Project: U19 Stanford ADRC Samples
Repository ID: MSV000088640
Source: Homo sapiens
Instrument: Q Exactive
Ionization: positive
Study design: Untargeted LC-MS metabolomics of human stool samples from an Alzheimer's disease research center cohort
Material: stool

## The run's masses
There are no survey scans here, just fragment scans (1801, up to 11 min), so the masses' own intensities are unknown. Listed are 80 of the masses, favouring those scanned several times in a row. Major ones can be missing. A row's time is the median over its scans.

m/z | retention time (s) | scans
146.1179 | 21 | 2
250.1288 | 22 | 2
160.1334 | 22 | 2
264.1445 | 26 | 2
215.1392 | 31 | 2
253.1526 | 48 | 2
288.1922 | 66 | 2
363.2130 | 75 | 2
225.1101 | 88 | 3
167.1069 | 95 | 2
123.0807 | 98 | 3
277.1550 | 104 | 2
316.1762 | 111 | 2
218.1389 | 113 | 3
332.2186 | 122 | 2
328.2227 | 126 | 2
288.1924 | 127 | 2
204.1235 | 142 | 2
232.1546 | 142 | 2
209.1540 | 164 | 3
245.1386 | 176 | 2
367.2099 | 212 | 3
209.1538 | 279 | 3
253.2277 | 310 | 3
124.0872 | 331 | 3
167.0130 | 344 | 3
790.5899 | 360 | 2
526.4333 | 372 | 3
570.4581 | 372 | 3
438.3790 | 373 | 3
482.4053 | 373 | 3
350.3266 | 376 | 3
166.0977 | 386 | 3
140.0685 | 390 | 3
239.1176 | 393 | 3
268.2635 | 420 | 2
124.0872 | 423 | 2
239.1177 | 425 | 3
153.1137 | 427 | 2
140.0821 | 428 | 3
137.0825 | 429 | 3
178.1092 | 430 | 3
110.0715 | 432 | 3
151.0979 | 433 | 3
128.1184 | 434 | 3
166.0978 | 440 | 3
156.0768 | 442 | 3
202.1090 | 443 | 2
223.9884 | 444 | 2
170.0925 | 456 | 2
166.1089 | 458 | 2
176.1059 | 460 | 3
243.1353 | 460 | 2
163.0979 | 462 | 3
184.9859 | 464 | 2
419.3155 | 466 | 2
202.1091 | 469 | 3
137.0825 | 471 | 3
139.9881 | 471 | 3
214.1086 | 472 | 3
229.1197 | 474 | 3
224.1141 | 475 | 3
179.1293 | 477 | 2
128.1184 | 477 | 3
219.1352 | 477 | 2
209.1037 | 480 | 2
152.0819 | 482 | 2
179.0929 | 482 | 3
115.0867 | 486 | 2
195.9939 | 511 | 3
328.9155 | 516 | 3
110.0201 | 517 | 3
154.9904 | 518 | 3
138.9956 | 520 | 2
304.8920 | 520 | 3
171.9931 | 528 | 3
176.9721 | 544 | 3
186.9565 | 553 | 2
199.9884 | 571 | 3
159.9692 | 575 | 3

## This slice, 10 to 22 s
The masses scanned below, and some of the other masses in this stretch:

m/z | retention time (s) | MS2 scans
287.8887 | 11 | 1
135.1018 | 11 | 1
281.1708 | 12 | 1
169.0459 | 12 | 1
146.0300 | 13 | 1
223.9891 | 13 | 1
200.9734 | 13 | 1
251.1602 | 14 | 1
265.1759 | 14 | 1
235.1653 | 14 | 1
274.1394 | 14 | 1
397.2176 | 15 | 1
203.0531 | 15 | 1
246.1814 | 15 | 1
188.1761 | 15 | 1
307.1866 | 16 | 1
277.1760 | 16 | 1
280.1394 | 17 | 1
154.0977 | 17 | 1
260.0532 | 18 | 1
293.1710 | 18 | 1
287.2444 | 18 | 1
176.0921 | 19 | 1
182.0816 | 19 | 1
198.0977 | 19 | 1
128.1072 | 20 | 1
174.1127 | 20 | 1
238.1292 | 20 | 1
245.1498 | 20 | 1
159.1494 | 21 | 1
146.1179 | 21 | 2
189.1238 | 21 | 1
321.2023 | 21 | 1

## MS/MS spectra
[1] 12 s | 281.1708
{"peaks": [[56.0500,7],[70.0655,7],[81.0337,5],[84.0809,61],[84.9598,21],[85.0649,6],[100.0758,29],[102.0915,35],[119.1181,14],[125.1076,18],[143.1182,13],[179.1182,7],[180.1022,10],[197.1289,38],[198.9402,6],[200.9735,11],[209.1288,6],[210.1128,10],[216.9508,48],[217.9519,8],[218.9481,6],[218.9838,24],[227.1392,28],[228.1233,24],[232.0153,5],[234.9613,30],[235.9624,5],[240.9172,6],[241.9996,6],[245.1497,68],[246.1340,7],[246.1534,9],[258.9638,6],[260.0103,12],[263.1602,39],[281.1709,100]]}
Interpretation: Ion formula C11H25N2O6+; adduct and structure open.
Peak formulas, by exact mass:
  56.0500 = C3H6N+
  70.0655 = C4H8N+
  81.0337 = C5H5O+
  84.0809 = C5H10N+
  85.0649 = C5H9O+
  100.0758 = C5H10NO+
  102.0915 = C5H12NO+
  119.1181 = C5H15N2O+
  125.1076 = C7H13N2+
  143.1182 = C7H15N2O+
  179.1182 = C10H15N2O+
  180.1022 = C10H14NO2+
  197.1289 = C10H17N2O2+
  209.1288 = C11H17N2O2+
  210.1128 = C11H16NO3+
  227.1392 = C11H19N2O3+
  228.1233 = C11H18NO4+
  245.1497 = C11H21N2O4+
  246.1340 = C11H20NO5+
  263.1602 = C11H23N2O5+
  281.1709 = C11H25N2O6+ precursor

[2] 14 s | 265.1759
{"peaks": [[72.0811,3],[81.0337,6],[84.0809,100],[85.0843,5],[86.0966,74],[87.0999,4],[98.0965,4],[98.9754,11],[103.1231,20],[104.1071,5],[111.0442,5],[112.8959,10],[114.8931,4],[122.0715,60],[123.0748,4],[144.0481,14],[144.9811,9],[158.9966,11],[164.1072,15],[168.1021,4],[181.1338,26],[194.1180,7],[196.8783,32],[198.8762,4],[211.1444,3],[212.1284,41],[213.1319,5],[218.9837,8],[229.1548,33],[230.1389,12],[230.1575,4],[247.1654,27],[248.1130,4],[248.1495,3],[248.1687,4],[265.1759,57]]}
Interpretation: Ion C11H25N2O5+, likely [M+H]+ of C11H24N2O5; structure open. Class: Organooxygen compounds.
Peak formulas, by exact mass:
  81.0337 = C5H5O+
  84.0809 = C5H10N+
  86.0966 = C5H12N+
  98.0965 = C6H12N+
  103.1231 = C5H15N2+
  104.1071 = C5H14NO+
  111.0442 = C6H7O2+
  164.1072 = C10H14NO+
  181.1338 = C10H17N2O+
  194.1180 = C11H16NO2+
  212.1284 = C11H18NO3+
  229.1548 = C11H21N2O3+
  230.1389 = C11H20NO4+
  247.1654 = C11H23N2O4+
  265.1759 = C11H25N2O5+ precursor
Chance of each structure for C11H24N2O5 [M+H]+:
  0.13 NCCCCCNCC(=O)C(O)C(O)C(O)CO (in silico)
  0.03 NCCCCCNC(C=O)C(O)C(O)C(O)CO (in silico)
  0.84 not listed

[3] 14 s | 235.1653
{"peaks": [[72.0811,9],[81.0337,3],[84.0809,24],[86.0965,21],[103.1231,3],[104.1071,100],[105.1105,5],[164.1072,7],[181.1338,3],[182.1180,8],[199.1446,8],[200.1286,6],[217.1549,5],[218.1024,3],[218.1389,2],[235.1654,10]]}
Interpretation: Ion formula C10H23N2O4+; adduct and structure open.
Peak formulas, by exact mass:
  72.0811 = C4H10N+
  84.0809 = C5H10N+
  86.0965 = C5H12N+
  104.1071 = C5H14NO+
  164.1072 = C10H14NO+
  182.1180 = C10H16NO2+
  199.1446 = C10H19N2O2+
  200.1286 = C10H18NO3+
  217.1549 = C10H21N2O3+
  235.1654 = C10H23N2O4+ precursor

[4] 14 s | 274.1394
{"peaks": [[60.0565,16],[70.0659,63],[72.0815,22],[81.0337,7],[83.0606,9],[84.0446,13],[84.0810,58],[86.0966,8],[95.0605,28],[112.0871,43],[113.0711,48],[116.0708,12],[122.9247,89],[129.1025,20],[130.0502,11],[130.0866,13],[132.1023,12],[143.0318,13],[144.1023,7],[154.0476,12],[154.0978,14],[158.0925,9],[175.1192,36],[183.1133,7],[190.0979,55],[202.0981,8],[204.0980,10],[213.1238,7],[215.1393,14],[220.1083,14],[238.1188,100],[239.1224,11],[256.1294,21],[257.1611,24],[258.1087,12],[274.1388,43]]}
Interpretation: Losses from the precursor: H2O to 256.1294, 2 H2O to 238.1188, 3 H2O to 220.1083, C6H10O5 to 112.0871. Small ions: 158.0925 C6H12N3O2+, 154.0978 C7H12N3O+, 144.1023 C7H14NO2+, 132.1023 C6H14NO2+, 130.0866 C6H12NO2+, 130.0502 C5H8NO3+, 129.1025 C6H13N2O+, 116.0708 C5H10NO2+, 113.0711 C5H9N2O+, 112.0871 C5H10N3+, 95.0605 C5H7N2+, 86.0966 C5H12N+, 84.0810 C5H10N+, 84.0446 C4H6NO+, 83.0606 C4H7N2+, 81.0337 C5H5O+. No formula scored well. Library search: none.

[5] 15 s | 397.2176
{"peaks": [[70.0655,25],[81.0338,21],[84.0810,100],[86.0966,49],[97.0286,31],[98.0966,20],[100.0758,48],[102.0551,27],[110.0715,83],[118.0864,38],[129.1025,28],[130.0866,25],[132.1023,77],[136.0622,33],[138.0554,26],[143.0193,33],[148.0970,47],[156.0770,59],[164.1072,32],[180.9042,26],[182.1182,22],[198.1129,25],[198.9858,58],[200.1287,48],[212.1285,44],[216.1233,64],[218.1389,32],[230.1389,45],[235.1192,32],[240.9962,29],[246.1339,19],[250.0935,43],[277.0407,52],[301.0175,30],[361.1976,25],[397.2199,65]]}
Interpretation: Losses from the precursor: 2 H2O to 361.1976. Small ions: 164.1072 C10H14NO+, 156.0770 C6H10N3O2+, 148.0970 C6H14NO3+, 138.0554 C7H8NO2+, 136.0622 C5H6N5+, 132.1023 C6H14NO2+, 130.0866 C6H12NO2+, 129.1025 C6H13N2O+, 118.0864 C5H12NO2+, 110.0715 C5H8N3+, 102.0551 C4H8NO2+, 100.0758 C5H10NO+, 98.0966 C6H12N+, 97.0286 C5H5O2+, 86.0966 C5H12N+, 84.0810 C5H10N+, 81.0338 C5H5O+, 70.0655 C4H8N+. Tentative formulas, best first: C15H30N6NaO5+ 0.16. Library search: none.

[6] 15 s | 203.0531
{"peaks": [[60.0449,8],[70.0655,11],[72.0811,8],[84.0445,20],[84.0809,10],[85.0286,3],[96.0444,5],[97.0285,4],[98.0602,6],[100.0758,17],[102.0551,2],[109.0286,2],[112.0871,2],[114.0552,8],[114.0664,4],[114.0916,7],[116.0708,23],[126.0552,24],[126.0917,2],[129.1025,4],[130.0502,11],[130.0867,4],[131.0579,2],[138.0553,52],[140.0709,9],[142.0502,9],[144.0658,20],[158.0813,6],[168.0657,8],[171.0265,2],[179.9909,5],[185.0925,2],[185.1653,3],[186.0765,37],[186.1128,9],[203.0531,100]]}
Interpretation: Small ions: 138.0553 C7H8NO2+, 130.0502 C5H8NO3+, 126.0552 C6H8NO2+, 98.0602 C5H8NO+, 96.0444 C5H6NO+, 84.0445 C4H6NO+, 60.0449 C2H6NO+. No formula scored well. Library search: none.

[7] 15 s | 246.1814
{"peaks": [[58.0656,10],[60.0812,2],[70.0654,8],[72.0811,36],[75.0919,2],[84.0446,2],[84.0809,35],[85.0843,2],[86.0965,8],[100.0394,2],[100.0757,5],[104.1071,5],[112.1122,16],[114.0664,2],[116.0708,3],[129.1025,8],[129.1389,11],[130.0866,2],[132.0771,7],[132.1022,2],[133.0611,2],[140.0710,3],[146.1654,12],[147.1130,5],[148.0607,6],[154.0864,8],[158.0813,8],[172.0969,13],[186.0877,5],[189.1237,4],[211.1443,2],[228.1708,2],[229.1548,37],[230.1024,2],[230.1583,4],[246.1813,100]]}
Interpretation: Ion C11H24N3O3+, likely [M+H]+ of C11H23N3O3; structure open. Class: Carboxylic acids and derivatives.
Peak formulas, by exact mass:
  58.0656 = C3H8N+
  60.0812 = C3H10N+
  70.0654 = C4H8N+
  72.0811 = C4H10N+
  75.0919 = C3H11N2+
  84.0446 = C4H6NO+
  84.0809 = C5H10N+
  86.0965 = C5H12N+
  100.0394 = C4H6NO2+
  100.0757 = C5H10NO+
  104.1071 = C5H14NO+
  112.1122 = C7H14N+
  114.0664 = C4H8N3O+
  116.0708 = C5H10NO2+
  129.1025 = C6H13N2O+
  129.1389 = C7H17N2+
  130.0866 = C6H12NO2+
  132.0771 = C4H10N3O2+
  132.1022 = C6H14NO2+
  133.0611 = C4H9N2O3+
  146.1654 = C7H20N3+
  147.1130 = C6H15N2O2+
  154.0864 = C8H12NO2+
  158.0813 = C7H12NO3+
  172.0969 = C8H14NO3+
  189.1237 = C8H17N2O3+
  211.1443 = C11H19N2O2+
  228.1708 = C11H22N3O2+
  229.1548 = C11H21N2O3+
  246.1813 = C11H24N3O3+ precursor
Chance of each structure for C11H23N3O3 [M+H]+:
  0.45 N8-succinylspermidine, NCCCNCCCCNC(=O)CCC(=O)O
  0.55 not listed

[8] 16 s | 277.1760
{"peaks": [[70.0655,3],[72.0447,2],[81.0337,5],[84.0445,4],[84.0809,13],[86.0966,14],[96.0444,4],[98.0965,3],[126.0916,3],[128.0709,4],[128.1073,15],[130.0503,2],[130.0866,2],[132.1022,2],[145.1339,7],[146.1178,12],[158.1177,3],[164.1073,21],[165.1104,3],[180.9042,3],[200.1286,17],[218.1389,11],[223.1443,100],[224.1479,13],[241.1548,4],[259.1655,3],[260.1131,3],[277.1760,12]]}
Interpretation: Ion C12H25N2O5+, likely [M+H]+ of C12H24N2O5; structure open. Class: Organooxygen compounds.
Peak formulas, by exact mass:
  81.0337 = C5H5O+
  84.0809 = C5H10N+
  86.0966 = C5H12N+
  96.0444 = C5H6NO+
  128.1073 = C7H14NO+
  145.1339 = C7H17N2O+
  146.1178 = C7H16NO2+
  164.1073 = C10H14NO+
  200.1286 = C10H18NO3+
  218.1389 = C10H20NO4+
  223.1443 = C12H19N2O2+
  277.1760 = C12H25N2O5+ precursor
Chance of each structure for C12H24N2O5 [M+H]+:
  0.15 CC(=O)NCCCCCNCC(=O)C(O)C(O)CO (in silico)
  0.05 CC(=O)NCCCCCNCC1(O)OCC(O)C1O (in silico)
  0.80 not listed

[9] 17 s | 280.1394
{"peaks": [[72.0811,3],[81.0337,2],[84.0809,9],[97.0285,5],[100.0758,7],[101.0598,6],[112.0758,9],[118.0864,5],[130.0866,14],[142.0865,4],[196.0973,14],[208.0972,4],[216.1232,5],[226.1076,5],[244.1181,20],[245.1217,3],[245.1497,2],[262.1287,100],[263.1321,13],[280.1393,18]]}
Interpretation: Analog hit: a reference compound | CC(CO)NC(C=O)C(O)C(O)C(O)CO | [M+H]+ | delta +42.0106 | +C2H2O. Formula C11H21NO7, [M+H]+. Treat the relationship as a lead only.
Peak formulas, by exact mass:
  84.0809 = C5H10N+
  97.0285 = C5H5O2+
  100.0758 = C5H10NO+
  112.0758 = C6H10NO+
  118.0864 = C5H12NO2+
  130.0866 = C6H12NO2+
  142.0865 = C7H12NO2+
  196.0973 = C10H14NO3+
  208.0972 = C11H14NO3+
  216.1232 = C10H18NO4+
  226.1076 = C11H16NO4+
  244.1181 = C11H18NO5+
  262.1287 = C11H20NO6+
  280.1393 = C11H22NO7+ precursor

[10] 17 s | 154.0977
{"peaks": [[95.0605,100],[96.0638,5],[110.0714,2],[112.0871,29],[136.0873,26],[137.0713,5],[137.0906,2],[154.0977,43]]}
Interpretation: [M+H]+ of C7H11N3O, probably N-Acetylhistamine, CC(=O)NCCc1c[nH]cn1.
Peak formulas, by exact mass:
  95.0605 = C5H7N2+ from *CCc1c[nH]cn1
  112.0871 = C5H10N3+
  136.0873 = C7H10N3+
  137.0713 = C7H9N2O+
  154.0977 = C7H12N3O+ precursor
Chance of each structure for C7H11N3O [M+H]+:
  0.88 N-Acetylhistamine, CC(=O)NCCc1c[nH]cn1
  0.12 not listed

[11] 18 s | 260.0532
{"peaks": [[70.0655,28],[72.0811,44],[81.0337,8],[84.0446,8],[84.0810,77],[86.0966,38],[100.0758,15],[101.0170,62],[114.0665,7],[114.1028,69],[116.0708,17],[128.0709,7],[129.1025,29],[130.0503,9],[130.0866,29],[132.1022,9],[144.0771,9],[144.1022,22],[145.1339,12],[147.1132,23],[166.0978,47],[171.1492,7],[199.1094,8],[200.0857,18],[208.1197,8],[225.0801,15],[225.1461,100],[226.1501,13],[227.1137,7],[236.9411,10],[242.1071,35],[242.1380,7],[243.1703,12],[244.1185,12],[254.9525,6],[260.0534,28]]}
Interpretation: Tentative composition C6H15NO8P+. This scan alone may not settle the call.

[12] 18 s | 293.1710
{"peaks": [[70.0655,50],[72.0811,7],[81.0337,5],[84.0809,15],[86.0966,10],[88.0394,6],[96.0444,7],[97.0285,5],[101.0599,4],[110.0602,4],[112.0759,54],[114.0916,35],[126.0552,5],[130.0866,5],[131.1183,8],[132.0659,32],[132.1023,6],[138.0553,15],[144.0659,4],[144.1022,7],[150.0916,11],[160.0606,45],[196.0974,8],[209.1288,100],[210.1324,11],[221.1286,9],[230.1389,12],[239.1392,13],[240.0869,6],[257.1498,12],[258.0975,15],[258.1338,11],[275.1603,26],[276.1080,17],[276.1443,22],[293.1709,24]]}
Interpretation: Ion C12H25N2O6+, likely [M+H]+ of C12H24N2O6; structure open.
Peak formulas, by exact mass:
  70.0655 = C4H8N+
  72.0811 = C4H10N+
  81.0337 = C5H5O+
  84.0809 = C5H10N+
  86.0966 = C5H12N+
  88.0394 = C3H6NO2+
  96.0444 = C5H6NO+
  97.0285 = C5H5O2+
  101.0599 = C5H9O2+
  112.0759 = C6H10NO+
  114.0916 = C6H12NO+
  126.0552 = C6H8NO2+
  130.0866 = C6H12NO2+
  131.1183 = C6H15N2O+
  132.0659 = C5H10NO3+
  132.1023 = C6H14NO2+
  138.0553 = C7H8NO2+
  144.1022 = C7H14NO2+
  150.0916 = C9H12NO+
  160.0606 = C6H10NO4+
  196.0974 = C10H14NO3+
  209.1288 = C11H17N2O2+
  221.1286 = C12H17N2O2+
  230.1389 = C11H20NO4+
  239.1392 = C12H19N2O3+
  257.1498 = C12H21N2O4+
  258.1338 = C12H20NO5+
  275.1603 = C12H23N2O5+
  276.1443 = C12H22NO6+
  293.1709 = C12H25N2O6+ precursor

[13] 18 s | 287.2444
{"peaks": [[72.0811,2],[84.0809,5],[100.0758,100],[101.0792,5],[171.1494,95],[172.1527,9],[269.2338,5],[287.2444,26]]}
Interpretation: [M+H]+ of C14H30N4O2, probably N1,N12-Diacetylspermine, CC(=O)NCCCNCCCCNCCCNC(C)=O. Class: Carboximidic acids and derivatives.
Peak formulas, by exact mass:
  84.0809 = C5H10N+
  100.0758 = C5H10NO+ from *CCCNC(C)=O
  171.1494 = C9H19N2O+ from *CCCCNCCCNC(C)=O
  269.2338 = C14H29N4O+
  287.2444 = C14H31N4O2+ precursor
Chance of each structure for C14H30N4O2 [M+H]+:
  0.73 N1,N12-Diacetylspermine, CC(=O)NCCCNCCCCNCCCNC(C)=O
  0.27 not listed

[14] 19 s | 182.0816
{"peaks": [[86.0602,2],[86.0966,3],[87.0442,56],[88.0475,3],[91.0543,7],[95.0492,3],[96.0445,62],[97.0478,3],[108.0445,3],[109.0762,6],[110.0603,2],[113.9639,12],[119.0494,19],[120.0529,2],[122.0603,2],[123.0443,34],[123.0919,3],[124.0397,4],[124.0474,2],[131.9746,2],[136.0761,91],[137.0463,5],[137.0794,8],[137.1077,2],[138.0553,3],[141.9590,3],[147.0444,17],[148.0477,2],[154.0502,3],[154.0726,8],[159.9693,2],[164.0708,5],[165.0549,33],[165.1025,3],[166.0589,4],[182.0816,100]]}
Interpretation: [M+H]+ of C9H11NO3; best candidate, uncertain: Tyrosine, NC(Cc1ccc(O)cc1)C(=O)O.
Peak formulas, by exact mass:
  87.0442 = C4H7O2+
  91.0543 = C7H7+
  96.0445 = C5H6NO+
  119.0494 = C8H7O+
  123.0443 = C7H7O2+
  124.0397 = C6H6NO2+
  136.0761 = C8H10NO+
  147.0444 = C9H7O2+
  164.0708 = C9H10NO2+
  165.0549 = C9H9O3+
  182.0816 = C9H12NO3+ precursor
Chance of each structure for C9H11NO3 [M+H]+:
  0.68 Tyrosine, NC(Cc1ccc(O)cc1)C(=O)O
  0.32 not listed

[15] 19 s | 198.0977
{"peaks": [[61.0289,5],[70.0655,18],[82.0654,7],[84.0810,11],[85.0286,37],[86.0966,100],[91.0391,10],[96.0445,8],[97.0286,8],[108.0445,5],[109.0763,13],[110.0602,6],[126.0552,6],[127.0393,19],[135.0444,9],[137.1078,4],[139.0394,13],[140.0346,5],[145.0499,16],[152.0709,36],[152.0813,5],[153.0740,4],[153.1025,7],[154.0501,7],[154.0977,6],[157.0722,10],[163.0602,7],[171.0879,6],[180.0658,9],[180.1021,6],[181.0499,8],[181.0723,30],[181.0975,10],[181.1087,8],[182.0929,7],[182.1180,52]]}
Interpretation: Tentative composition C6H16NO6+. This scan alone may not settle the call.
Peak formulas, by exact mass:
  61.0289 = C2H5O2+
  70.0655 = C4H8N+
  82.0654 = C5H8N+
  84.0810 = C5H10N+
  85.0286 = C4H5O2+
  86.0966 = C5H12N+
  91.0391 = C3H7O3+
  96.0445 = C5H6NO+
  97.0286 = C5H5O2+
  108.0445 = C6H6NO+
  126.0552 = C6H8NO2+
  127.0393 = C6H7O3+
  145.0499 = C6H9O4+
  163.0602 = C6H11O5+

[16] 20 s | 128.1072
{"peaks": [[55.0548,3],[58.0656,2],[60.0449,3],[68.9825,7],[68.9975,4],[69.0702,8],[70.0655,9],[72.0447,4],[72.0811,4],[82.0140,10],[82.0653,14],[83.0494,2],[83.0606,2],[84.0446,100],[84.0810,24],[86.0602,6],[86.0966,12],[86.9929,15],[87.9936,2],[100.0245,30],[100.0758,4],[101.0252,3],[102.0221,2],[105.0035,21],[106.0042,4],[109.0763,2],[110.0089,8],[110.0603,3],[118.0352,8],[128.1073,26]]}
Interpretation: Ion formula C7H14NO+; adduct and structure open.
Peak formulas, by exact mass:
  69.0702 = C5H9+
  70.0655 = C4H8N+
  72.0811 = C4H10N+
  82.0653 = C5H8N+
  84.0446 = C4H6NO+
  84.0810 = C5H10N+
  86.0602 = C4H8NO+
  86.0966 = C5H12N+
  100.0758 = C5H10NO+
  128.1073 = C7H14NO+ precursor

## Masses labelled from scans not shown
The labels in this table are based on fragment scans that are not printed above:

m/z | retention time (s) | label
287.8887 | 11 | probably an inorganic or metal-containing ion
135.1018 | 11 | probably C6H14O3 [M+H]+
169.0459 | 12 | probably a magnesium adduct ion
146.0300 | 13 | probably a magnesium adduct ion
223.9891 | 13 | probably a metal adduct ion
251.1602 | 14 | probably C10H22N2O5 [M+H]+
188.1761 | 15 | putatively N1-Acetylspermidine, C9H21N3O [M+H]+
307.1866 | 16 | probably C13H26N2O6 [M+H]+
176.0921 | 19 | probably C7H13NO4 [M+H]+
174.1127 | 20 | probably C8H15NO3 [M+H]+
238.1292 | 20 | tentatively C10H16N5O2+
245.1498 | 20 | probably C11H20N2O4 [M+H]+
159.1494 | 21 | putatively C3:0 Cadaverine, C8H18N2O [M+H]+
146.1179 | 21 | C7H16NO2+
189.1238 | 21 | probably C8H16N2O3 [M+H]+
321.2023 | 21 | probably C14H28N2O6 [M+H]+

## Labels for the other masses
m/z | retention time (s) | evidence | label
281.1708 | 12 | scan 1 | C11H25N2O6+
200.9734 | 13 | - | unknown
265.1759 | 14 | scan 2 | probably C11H24N2O5 [M+H]+
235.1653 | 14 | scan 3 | C10H23N2O4+
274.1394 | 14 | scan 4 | unknown
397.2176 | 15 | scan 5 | unknown
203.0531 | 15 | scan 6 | unknown
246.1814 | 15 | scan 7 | probably C11H23N3O3 [M+H]+
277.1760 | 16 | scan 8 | probably C12H24N2O5 [M+H]+
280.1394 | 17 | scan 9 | probably C11H21NO7 [M+H]+
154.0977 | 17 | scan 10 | likely N-Acetylhistamine, C7H11N3O [M+H]+
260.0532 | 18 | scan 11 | tentatively C6H15NO8P+
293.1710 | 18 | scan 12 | probably C12H24N2O6 [M+H]+
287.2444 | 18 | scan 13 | likely N1,N12-Diacetylspermine, C14H30N4O2 [M+H]+
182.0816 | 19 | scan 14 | tentatively Tyrosine, C9H11NO3 [M+H]+
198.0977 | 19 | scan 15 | tentatively C6H16NO6+
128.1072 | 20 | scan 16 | C7H14NO+